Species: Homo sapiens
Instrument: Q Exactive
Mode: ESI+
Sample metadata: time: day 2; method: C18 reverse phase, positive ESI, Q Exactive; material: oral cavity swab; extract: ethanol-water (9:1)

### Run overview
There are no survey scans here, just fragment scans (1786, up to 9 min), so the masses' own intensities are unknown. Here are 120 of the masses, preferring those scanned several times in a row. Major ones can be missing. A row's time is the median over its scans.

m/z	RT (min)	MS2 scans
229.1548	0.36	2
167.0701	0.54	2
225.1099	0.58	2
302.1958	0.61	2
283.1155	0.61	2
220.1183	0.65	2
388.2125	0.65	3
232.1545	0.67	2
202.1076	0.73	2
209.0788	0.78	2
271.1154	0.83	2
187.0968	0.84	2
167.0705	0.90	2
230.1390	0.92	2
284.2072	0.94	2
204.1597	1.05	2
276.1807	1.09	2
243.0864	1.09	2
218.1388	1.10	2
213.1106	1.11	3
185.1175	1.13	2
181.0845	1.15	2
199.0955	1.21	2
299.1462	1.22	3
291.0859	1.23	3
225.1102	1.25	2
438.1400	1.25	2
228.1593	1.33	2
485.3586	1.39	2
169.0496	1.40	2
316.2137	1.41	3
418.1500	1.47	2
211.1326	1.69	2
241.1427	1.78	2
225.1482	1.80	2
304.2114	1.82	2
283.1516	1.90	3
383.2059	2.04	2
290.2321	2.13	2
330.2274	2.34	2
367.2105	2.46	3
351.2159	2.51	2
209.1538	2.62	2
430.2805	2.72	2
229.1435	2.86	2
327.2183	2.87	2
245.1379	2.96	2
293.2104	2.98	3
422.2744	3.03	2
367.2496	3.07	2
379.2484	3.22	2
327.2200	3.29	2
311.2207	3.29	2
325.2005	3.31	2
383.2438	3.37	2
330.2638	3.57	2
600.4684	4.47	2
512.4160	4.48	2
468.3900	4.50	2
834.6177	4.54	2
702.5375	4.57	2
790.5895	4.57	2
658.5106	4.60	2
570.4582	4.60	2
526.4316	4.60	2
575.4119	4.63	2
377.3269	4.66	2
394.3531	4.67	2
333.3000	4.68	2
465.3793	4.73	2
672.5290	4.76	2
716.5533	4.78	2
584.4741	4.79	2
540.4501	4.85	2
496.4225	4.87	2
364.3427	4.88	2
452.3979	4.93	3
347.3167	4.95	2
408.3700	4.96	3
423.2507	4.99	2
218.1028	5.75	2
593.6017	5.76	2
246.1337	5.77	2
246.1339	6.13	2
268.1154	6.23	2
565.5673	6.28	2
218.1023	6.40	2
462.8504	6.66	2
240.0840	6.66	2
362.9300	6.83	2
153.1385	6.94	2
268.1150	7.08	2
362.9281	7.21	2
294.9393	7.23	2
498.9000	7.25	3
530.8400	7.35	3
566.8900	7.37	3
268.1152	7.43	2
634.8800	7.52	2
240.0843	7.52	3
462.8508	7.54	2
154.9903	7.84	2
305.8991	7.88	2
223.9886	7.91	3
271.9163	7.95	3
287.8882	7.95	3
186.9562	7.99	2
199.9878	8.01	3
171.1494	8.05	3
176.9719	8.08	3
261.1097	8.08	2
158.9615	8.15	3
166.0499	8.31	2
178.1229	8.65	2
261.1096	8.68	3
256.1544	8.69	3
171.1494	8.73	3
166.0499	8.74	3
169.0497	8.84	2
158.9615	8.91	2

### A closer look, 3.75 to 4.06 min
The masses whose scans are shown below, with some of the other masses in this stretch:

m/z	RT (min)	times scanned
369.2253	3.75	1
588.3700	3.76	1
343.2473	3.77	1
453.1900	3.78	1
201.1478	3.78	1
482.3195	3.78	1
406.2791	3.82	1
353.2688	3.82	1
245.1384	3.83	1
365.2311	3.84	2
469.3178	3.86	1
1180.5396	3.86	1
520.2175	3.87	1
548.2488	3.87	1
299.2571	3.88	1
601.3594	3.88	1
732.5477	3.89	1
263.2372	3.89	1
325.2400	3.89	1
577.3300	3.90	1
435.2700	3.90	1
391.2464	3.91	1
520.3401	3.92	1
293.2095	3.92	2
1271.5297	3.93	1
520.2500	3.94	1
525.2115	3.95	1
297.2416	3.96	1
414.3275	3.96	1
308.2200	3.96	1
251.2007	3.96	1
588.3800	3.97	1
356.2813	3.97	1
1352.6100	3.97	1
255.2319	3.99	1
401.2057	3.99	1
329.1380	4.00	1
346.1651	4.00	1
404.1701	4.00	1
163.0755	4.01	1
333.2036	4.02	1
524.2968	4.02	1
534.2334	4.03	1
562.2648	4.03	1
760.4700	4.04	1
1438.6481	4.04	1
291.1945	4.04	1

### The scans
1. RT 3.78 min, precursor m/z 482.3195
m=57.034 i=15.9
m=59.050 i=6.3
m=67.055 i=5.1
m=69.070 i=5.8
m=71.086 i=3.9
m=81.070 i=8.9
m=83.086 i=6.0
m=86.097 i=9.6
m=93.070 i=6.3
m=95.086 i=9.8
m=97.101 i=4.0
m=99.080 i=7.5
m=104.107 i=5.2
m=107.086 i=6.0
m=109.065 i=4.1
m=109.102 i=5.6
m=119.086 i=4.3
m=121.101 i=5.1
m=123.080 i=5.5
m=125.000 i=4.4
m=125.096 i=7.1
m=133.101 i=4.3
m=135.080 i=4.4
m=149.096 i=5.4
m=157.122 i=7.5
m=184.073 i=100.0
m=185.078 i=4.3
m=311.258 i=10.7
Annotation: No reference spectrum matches. Formula: undetermined. By mass alone: 121.101 C9H13+, 109.102 C8H13+, 107.086 C8H11+, 104.107 C5H14NO+, 95.086 C7H11+, 93.070 C7H9+, 86.097 C5H12N+, 83.086 C6H11+, 81.070 C6H9+, 69.070 C5H9+, 67.055 C5H7+, 59.050 C3H7O+, 57.034 C3H5O+.

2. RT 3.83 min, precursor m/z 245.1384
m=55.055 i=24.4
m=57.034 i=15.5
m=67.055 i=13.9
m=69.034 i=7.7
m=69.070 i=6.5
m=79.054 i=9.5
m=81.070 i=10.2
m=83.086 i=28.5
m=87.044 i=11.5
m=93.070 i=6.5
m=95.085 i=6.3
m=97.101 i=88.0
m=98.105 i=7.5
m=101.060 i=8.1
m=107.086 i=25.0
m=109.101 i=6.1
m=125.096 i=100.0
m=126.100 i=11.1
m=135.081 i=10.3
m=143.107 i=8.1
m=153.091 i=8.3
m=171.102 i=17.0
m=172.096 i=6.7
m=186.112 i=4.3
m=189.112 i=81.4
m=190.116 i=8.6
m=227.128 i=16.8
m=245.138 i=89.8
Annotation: Ion formula C12H21O5+; adduct and structure open. May be an in-source fragment. Estimated probability 1.00.
Peak assignments: 55.055: C4H7+; 57.034: C3H5O+; 67.055: C5H7+; 69.034: C4H5O+; 69.070: C5H9+; 79.054: C6H7+; 81.070: C6H9+; 83.086: C6H11+; 87.044: C4H7O2+; 93.070: C7H9+; 95.085: C7H11+; 97.101: C7H13+; 101.060: C5H9O2+; 107.086: C8H11+; 109.101: C8H13+; 125.096: C8H13O+; 135.081: C9H11O+; 143.107: C8H15O2+; 153.091: C9H13O2+; 171.102: C9H15O3+; 189.112: C9H17O4+; 227.128: C12H19O4+; 245.138: C12H21O5+ (precursor)

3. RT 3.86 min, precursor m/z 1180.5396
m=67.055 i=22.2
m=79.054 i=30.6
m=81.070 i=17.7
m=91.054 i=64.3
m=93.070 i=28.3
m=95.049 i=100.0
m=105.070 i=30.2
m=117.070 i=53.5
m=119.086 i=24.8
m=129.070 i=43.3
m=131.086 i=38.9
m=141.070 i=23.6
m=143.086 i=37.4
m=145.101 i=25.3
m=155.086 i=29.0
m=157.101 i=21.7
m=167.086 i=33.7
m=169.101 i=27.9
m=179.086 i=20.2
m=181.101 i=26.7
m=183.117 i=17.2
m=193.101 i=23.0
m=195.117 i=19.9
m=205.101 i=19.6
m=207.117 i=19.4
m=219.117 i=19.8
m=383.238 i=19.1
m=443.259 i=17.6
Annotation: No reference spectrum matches. Formula: undetermined. By mass alone: 169.101 C13H13+, 157.101 C12H13+, 155.086 C12H11+, 145.101 C11H13+, 143.086 C11H11+, 141.070 C11H9+, 131.086 C10H11+, 129.070 C10H9+, 119.086 C9H11+, 117.070 C9H9+, 105.070 C8H9+, 93.070 C7H9+, 91.054 C7H7+, 81.070 C6H9+, 79.054 C6H7+, 67.055 C5H7+.

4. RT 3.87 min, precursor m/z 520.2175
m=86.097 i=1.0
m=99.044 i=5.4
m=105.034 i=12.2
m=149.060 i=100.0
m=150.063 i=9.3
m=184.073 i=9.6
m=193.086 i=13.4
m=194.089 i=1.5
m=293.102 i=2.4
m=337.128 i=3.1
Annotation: Likely formula C26H30O10 ([M+NH4]+, ion C26H34NO10+). Estimated probability 0.97.
Peak assignments: 99.044: C5H7O2+; 105.034: C7H5O+; 149.060: C9H9O2+; 193.086: C11H13O3+
Chance of each structure for C26H30O10 [M+NH4]+: O=C(CCC(=O)OCCOCCOC(=O)c1ccccc1)OCCOCCOC(=O)c1ccccc1 (in silico): 0.23; something else: 0.77

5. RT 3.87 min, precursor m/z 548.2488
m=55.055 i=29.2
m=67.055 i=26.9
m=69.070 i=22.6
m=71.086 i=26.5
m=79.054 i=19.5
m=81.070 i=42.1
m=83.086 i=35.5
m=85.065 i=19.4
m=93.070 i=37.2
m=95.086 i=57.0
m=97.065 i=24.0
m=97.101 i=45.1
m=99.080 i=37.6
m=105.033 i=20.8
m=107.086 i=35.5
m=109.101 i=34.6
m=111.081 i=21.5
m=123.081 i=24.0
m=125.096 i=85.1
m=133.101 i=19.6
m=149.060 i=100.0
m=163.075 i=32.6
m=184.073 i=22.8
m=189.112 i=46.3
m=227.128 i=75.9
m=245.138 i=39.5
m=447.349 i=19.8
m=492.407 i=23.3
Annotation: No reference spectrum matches. Formula candidates: C28H38NO10+ 0.18. By mass alone: 133.101 C10H13+, 109.101 C8H13+, 107.086 C8H11+, 97.101 C7H13+, 95.086 C7H11+, 93.070 C7H9+, 83.086 C6H11+, 81.070 C6H9+, 79.054 C6H7+, 71.086 C5H11+, 69.070 C5H9+, 67.055 C5H7+, 55.055 C4H7+.

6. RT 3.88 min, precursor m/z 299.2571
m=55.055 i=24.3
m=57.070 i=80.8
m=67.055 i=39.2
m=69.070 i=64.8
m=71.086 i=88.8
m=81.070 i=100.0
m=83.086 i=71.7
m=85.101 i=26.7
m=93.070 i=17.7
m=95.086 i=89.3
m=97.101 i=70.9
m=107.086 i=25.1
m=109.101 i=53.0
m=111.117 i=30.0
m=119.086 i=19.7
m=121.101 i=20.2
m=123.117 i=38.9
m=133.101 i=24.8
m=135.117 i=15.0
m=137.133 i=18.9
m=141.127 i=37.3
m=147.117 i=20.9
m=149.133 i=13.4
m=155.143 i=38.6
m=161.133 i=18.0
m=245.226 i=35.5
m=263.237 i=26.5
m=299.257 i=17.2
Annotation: Likely formula C18H34O3 ([M+H]+, ion C18H35O3+). Estimated probability 0.84. Likely class: Fatty Acyls.
Peak assignments: 55.055: C4H7+; 57.070: C4H9+; 67.055: C5H7+; 69.070: C5H9+; 71.086: C5H11+; 81.070: C6H9+; 83.086: C6H11+; 85.101: C6H13+; 93.070: C7H9+; 95.086: C7H11+; 97.101: C7H13+; 107.086: C8H11+; 109.101: C8H13+; 111.117: C8H15+; 119.086: C9H11+; 121.101: C9H13+; 123.117: C9H15+; 133.101: C10H13+; 135.117: C10H15+; 137.133: C10H17+; 141.127: C9H17O+; 147.117: C11H15+; 149.133: C11H17+; 155.143: C10H19O+; 161.133: C12H17+; 245.226: C18H29+; 263.237: C18H31O+; 299.257: C18H35O3+ (precursor)
Chance of each structure for C18H34O3 [M+H]+: 9-Oxooctadecanoic acid, CCCCCCCCCC(=O)CCCCCCCC(=O)O: 0.46; 10-Oxooctadecanoic acid, CCCCCCCCC(=O)CCCCCCCCC(=O)O: 0.05; FA 18:1+1O, CCCCCCCCC1OC1CCCCCCCC(=O)O: 0.04; something else: 0.45

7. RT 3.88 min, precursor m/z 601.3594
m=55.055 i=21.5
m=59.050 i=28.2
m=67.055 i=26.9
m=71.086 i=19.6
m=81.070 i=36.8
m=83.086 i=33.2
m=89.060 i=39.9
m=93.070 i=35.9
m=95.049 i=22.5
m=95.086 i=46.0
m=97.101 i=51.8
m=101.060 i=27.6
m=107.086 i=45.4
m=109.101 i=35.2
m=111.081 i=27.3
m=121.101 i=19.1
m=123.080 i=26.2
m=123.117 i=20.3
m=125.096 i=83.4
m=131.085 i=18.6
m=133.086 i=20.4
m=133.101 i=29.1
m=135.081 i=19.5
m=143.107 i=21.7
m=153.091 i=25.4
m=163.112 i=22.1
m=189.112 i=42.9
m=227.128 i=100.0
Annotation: Likely formula C31H52O11 ([M+H]+, ion C31H53O11+). Another ion of the same compound would help confirm this. Estimated probability 0.76.
Peak assignments: 55.055: C4H7+; 59.050: C3H7O+; 67.055: C5H7+; 71.086: C5H11+; 81.070: C6H9+; 83.086: C6H11+; 89.060: C4H9O2+; 93.070: C7H9+; 95.049: C6H7O+; 95.086: C7H11+; 97.101: C7H13+; 101.060: C5H9O2+; 107.086: C8H11+; 109.101: C8H13+; 111.081: C7H11O+; 121.101: C9H13+; 123.080: C8H11O+; 123.117: C9H15+; 125.096: C8H13O+; 131.085: C10H11+; 133.086: C6H13O3+; 133.101: C10H13+; 135.081: C9H11O+; 143.107: C8H15O2+; 153.091: C9H13O2+; 163.112: C11H15O+; 189.112: C9H17O4+; 227.128: C12H19O4+

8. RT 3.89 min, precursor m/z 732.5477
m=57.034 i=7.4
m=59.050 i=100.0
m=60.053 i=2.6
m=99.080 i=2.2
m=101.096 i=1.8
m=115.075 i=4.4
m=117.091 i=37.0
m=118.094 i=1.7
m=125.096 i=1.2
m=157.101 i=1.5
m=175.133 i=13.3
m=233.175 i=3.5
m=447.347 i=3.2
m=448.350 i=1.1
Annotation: [M+NH4]+ of C36H74O13: PPG (12), CC(O)COC(C)COC(C)COC(C)COC(C)COC(C)COC(C)COC(C)COC(C)COC(C)COC(C)COC(C)CO. Estimated probability 0.95.
Peak assignments: 57.034: C3H5O+; 59.050: C3H7O+; 115.075: C6H11O2+; 117.091: C6H13O2+; 175.133: C9H19O3+
Chance of each structure for C36H74O13 [M+NH4]+: PPG (12), CC(O)COC(C)COC(C)COC(C)COC(C)COC(C)COC(C)COC(C)COC(C)COC(C)COC(C)COC(C)CO: 0.95; something else: 0.05

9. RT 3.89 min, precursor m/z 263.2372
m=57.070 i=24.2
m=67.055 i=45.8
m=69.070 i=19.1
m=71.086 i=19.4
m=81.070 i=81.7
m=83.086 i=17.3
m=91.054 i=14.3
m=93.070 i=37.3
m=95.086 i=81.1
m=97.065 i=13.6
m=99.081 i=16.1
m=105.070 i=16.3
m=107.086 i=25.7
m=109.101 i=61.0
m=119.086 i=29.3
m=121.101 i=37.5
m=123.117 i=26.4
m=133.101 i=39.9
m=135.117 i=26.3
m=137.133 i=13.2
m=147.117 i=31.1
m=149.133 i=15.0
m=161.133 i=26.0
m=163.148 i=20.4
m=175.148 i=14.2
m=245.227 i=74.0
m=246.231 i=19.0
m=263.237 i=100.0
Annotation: Elutes with scan 6, and together they fit one molecule, C18H34O3, as [M+H]+ there and [M+H-2H2O]+ here. So this ion is probably C18H31O+.
Peak assignments: 57.070: C4H9+; 67.055: C5H7+; 69.070: C5H9+; 71.086: C5H11+; 81.070: C6H9+; 83.086: C6H11+; 91.054: C7H7+; 93.070: C7H9+; 95.086: C7H11+; 97.065: C6H9O+; 99.081: C6H11O+; 105.070: C8H9+; 107.086: C8H11+; 109.101: C8H13+; 119.086: C9H11+; 121.101: C9H13+; 123.117: C9H15+; 133.101: C10H13+; 135.117: C10H15+; 137.133: C10H17+; 147.117: C11H15+; 149.133: C11H17+; 161.133: C12H17+; 163.148: C12H19+; 175.148: C13H19+; 245.227: C18H29+; 263.237: C18H31O+ (precursor)

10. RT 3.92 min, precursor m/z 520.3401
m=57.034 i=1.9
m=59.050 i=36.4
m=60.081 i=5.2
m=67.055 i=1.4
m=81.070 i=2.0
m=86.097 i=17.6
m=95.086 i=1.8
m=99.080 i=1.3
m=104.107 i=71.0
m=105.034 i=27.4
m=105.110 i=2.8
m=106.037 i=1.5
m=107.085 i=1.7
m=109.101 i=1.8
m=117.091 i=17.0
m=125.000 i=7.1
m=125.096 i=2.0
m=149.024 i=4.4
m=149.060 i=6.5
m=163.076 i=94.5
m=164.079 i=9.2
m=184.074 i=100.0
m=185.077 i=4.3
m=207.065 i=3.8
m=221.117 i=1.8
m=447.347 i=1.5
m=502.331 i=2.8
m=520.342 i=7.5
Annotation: LPC 18:2, C26H50NO7P, [M+H]+; lysophosphatidylcholine by its class-specific fragments.
Peak assignments: 59.050: C3H7O+; 60.081: C3H10N+; 86.097: C5H12N+; 104.107: C5H14NO+; 105.034: C7H5O+; 117.091: C6H13O2+; 125.000: C2H6O4P+; 149.024: C8H5O3+; 149.060: C9H9O2+; 163.076: C10H11O2+; 184.074: C5H15NO4P+; 520.342: C26H51NO7P+ (precursor)

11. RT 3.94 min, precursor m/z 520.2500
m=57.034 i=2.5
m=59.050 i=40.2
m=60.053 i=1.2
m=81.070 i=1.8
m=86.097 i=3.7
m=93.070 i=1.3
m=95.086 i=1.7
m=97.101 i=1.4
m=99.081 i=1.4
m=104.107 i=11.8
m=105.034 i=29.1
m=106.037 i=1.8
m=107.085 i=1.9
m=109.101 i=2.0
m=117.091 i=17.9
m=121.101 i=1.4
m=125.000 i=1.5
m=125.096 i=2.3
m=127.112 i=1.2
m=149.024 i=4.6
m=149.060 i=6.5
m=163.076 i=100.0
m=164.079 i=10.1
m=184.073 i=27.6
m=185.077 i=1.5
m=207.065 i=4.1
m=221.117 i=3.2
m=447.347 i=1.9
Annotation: Likely formula C27H34O9 ([M+NH4]+, ion C27H38NO9+). Estimated probability 0.94.
Peak assignments: 59.050: C3H7O+; 105.034: C7H5O+; 117.091: C6H13O2+; 149.024: C8H5O3+; 149.060: C9H9O2+; 163.076: C10H11O2+; 207.065: C11H11O4+

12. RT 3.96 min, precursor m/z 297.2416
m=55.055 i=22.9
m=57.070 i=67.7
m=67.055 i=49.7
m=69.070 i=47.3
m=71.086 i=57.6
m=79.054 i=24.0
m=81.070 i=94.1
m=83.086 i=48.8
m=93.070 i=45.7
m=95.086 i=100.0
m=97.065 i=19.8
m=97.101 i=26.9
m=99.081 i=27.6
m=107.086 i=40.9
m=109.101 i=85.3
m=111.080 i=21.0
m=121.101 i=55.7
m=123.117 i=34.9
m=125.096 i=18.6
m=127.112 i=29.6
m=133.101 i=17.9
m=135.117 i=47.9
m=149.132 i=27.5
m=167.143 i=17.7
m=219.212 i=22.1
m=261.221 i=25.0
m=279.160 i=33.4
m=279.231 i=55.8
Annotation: Ion formula C18H33O3+; adduct and structure open. Estimated probability 1.00.
Peak assignments: 55.055: C4H7+; 57.070: C4H9+; 67.055: C5H7+; 69.070: C5H9+; 71.086: C5H11+; 79.054: C6H7+; 81.070: C6H9+; 83.086: C6H11+; 93.070: C7H9+; 95.086: C7H11+; 97.065: C6H9O+; 97.101: C7H13+; 99.081: C6H11O+; 107.086: C8H11+; 109.101: C8H13+; 111.080: C7H11O+; 121.101: C9H13+; 123.117: C9H15+; 125.096: C8H13O+; 127.112: C8H15O+; 133.101: C10H13+; 135.117: C10H15+; 149.132: C11H17+; 167.143: C11H19O+; 219.212: C16H27+; 261.221: C18H29O+; 279.231: C18H31O2+

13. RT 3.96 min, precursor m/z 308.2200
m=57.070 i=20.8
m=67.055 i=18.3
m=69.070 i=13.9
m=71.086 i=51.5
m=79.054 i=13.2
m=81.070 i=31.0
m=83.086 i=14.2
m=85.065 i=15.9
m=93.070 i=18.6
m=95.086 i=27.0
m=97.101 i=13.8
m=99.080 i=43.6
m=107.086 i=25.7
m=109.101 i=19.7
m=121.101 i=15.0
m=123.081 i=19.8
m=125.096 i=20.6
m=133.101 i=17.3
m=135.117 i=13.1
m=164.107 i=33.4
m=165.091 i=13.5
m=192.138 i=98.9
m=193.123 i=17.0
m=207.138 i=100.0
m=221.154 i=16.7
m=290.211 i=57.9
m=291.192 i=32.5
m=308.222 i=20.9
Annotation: Ion formula C18H30NO3+; adduct and structure open. Estimated probability 0.99.
Peak assignments: 57.070: C4H9+; 67.055: C5H7+; 69.070: C5H9+; 71.086: C5H11+; 79.054: C6H7+; 81.070: C6H9+; 83.086: C6H11+; 85.065: C5H9O+; 93.070: C7H9+; 95.086: C7H11+; 97.101: C7H13+; 99.080: C6H11O+; 107.086: C8H11+; 109.101: C8H13+; 121.101: C9H13+; 123.081: C8H11O+; 125.096: C8H13O+; 133.101: C10H13+; 135.117: C10H15+; 164.107: C10H14NO+; 165.091: C10H13O2+; 192.138: C12H18NO+; 193.123: C12H17O2+; 207.138: C13H19O2+; 221.154: C14H21O2+; 290.211: C18H28NO2+; 308.222: C18H30NO3+ (precursor)

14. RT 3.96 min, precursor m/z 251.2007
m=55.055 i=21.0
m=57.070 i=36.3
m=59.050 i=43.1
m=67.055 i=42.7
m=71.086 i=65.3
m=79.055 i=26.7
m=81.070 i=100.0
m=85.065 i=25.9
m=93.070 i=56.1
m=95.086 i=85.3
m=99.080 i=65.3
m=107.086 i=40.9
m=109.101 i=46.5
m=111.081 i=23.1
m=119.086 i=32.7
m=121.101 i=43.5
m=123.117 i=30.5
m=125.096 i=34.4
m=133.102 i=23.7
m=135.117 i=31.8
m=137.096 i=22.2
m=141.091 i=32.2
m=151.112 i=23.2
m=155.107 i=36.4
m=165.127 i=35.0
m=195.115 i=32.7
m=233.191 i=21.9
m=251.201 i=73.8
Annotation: Ion formula C16H27O2+; adduct and structure open. Estimated probability 1.00.
Peak assignments: 55.055: C4H7+; 57.070: C4H9+; 59.050: C3H7O+; 67.055: C5H7+; 71.086: C5H11+; 79.055: C6H7+; 81.070: C6H9+; 85.065: C5H9O+; 93.070: C7H9+; 95.086: C7H11+; 99.080: C6H11O+; 107.086: C8H11+; 109.101: C8H13+; 111.081: C7H11O+; 119.086: C9H11+; 121.101: C9H13+; 123.117: C9H15+; 125.096: C8H13O+; 133.102: C10H13+; 135.117: C10H15+; 137.096: C9H13O+; 141.091: C8H13O2+; 151.112: C10H15O+; 155.107: C9H15O2+; 165.127: C11H17O+; 233.191: C16H25O+; 251.201: C16H27O2+ (precursor)

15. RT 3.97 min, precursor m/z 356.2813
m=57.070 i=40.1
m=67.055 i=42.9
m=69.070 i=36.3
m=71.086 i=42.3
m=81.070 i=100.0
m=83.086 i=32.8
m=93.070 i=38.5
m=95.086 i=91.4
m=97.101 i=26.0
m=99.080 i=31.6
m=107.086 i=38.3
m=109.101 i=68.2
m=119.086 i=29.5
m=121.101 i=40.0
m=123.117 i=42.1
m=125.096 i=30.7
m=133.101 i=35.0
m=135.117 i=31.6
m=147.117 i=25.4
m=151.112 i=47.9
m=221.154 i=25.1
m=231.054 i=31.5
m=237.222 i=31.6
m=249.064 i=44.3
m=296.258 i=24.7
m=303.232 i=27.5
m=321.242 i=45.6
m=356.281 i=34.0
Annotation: Ion formula C20H38NO4+; adduct and structure open. Estimated probability 0.93.
Peak assignments: 57.070: C4H9+; 67.055: C5H7+; 69.070: C5H9+; 71.086: C5H11+; 81.070: C6H9+; 83.086: C6H11+; 93.070: C7H9+; 95.086: C7H11+; 97.101: C7H13+; 99.080: C6H11O+; 107.086: C8H11+; 109.101: C8H13+; 119.086: C9H11+; 121.101: C9H13+; 123.117: C9H15+; 125.096: C8H13O+; 133.101: C10H13+; 135.117: C10H15+; 147.117: C11H15+; 151.112: C10H15O+; 237.222: C16H29O+; 296.258: C18H34NO2+; 303.232: C20H31O2+; 321.242: C20H33O3+; 356.281: C20H38NO4+ (precursor)

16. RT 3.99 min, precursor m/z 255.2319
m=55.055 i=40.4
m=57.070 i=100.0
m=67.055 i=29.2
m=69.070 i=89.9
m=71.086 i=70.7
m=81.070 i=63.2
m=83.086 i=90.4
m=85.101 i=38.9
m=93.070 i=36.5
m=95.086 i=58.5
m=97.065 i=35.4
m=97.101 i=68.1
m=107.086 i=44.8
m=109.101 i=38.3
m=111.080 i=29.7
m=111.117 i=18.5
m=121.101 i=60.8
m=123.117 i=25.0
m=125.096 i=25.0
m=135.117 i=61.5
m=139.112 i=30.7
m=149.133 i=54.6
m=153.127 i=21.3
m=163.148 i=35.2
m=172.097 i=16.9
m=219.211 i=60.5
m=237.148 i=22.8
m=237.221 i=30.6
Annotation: Ion formula C16H31O2+; adduct and structure open. Estimated probability 1.00. Likely class: Fatty Acyls.
Peak assignments: 55.055: C4H7+; 57.070: C4H9+; 67.055: C5H7+; 69.070: C5H9+; 71.086: C5H11+; 81.070: C6H9+; 83.086: C6H11+; 85.101: C6H13+; 93.070: C7H9+; 95.086: C7H11+; 97.065: C6H9O+; 97.101: C7H13+; 107.086: C8H11+; 109.101: C8H13+; 111.080: C7H11O+; 111.117: C8H15+; 121.101: C9H13+; 123.117: C9H15+; 125.096: C8H13O+; 135.117: C10H15+; 139.112: C9H15O+; 153.127: C10H17O+; 219.211: C16H27+; 237.221: C16H29O+

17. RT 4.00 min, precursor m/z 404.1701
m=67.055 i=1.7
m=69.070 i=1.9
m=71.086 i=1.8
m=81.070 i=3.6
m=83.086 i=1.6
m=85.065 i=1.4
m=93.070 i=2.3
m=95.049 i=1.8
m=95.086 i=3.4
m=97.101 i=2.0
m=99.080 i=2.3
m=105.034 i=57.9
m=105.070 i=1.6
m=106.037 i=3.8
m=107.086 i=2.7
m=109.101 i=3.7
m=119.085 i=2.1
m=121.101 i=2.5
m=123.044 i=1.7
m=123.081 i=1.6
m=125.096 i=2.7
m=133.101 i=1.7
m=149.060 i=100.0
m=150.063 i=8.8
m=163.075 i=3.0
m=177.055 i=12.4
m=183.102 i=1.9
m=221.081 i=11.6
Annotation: Likely formula C21H22O7 ([M+NH4]+, ion C21H26NO7+). Estimated probability 0.94.
Peak assignments: 105.034: C7H5O+; 149.060: C9H9O2+; 177.055: C10H9O3+; 221.081: C12H13O4+
Chance of each structure for C21H22O7 [M+NH4]+: O=C(OCCOCCOCCOC(=O)c1ccccc1)C(=O)c1ccccc1: 0.44; CC(OC(=O)c1ccccc1)C(=O)OCCOCCOC(=O)c1ccccc1 (in silico): 0.08; something else: 0.48

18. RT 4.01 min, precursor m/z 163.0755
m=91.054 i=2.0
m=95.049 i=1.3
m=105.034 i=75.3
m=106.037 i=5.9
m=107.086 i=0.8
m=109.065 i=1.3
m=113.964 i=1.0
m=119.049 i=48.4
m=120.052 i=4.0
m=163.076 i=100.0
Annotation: Ion formula C10H11O2+; adduct and structure open. May be an in-source fragment. Estimated probability 1.00.
Peak assignments: 105.034: C7H5O+; 119.049: C8H7O+; 163.076: C10H11O2+ (precursor)

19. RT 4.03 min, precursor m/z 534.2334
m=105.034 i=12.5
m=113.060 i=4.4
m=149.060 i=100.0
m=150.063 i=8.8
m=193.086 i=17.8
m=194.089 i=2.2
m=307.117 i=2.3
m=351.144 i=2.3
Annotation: Likely formula C27H32O10 ([M+NH4]+, ion C27H36NO10+). Estimated probability 0.97.
Peak assignments: 105.034: C7H5O+; 113.060: C6H9O2+; 149.060: C9H9O2+; 193.086: C11H13O3+
Chance of each structure for C27H32O10 [M+NH4]+: O=C(CCCC(=O)OCCOCCOC(=O)c1ccccc1)OCCOCCOC(=O)c1ccccc1 (in silico): 0.20; something else: 0.80

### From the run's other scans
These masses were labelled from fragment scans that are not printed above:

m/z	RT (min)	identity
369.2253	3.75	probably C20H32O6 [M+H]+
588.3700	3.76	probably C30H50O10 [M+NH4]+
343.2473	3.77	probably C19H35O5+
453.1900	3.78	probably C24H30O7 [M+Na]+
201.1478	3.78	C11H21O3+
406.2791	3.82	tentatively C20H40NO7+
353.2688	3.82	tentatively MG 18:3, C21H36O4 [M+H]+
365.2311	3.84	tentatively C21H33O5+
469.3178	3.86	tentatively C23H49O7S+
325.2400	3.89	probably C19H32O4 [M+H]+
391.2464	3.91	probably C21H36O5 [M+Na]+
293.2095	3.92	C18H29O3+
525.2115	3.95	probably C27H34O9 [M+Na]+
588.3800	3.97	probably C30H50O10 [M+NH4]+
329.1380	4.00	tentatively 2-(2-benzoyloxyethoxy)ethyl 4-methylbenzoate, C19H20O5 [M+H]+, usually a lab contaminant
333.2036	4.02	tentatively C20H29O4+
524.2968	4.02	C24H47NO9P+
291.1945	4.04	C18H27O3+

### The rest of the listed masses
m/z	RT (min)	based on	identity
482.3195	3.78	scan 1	unknown
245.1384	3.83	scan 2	C12H21O5+
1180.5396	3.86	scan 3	unknown
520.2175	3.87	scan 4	probably C26H30O10 [M+NH4]+
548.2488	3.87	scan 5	unknown
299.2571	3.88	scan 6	probably C18H34O3 [M+H]+
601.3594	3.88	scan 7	probably C31H52O11 [M+H]+
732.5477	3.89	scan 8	PPG (12), C36H74O13 [M+NH4]+, usually a lab contaminant
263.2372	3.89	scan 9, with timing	probably [M+H-2H2O]+ of the molecule that gives 299.2571 (C18H34O3)
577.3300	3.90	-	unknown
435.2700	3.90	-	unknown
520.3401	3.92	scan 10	LPC 18:2, C26H50NO7P [M+H]+
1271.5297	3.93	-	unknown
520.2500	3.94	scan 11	probably C27H34O9 [M+NH4]+
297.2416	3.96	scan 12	C18H33O3+
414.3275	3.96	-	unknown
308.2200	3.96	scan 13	C18H30NO3+
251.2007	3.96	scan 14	C16H27O2+
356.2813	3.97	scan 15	C20H38NO4+
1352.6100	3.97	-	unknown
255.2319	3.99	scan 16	C16H31O2+
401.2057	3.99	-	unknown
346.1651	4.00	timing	probably [M+NH4]+ of the molecule that gives 329.1380 (tentatively 2-(2-benzoyloxyethoxy)ethyl 4-methylbenzoate), usually a lab contaminant
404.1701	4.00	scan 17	probably C21H22O7 [M+NH4]+
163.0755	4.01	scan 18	C10H11O2+
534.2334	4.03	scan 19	probably C27H32O10 [M+NH4]+
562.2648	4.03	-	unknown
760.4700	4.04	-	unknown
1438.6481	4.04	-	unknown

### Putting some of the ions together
- At 3.88 min, 2 masses probably come from one molecule, C18H34O3: 299.2571 [M+H]+ and 263.2372 [M+H-2H2O]+.
- At 4.00 min, 2 masses probably come from one molecule, tentatively 2-(2-benzoyloxyethoxy)ethyl 4-methylbenzoate (C19H20O5), usually a lab contaminant: 329.1380 [M+H]+ and 346.1651 [M+NH4]+.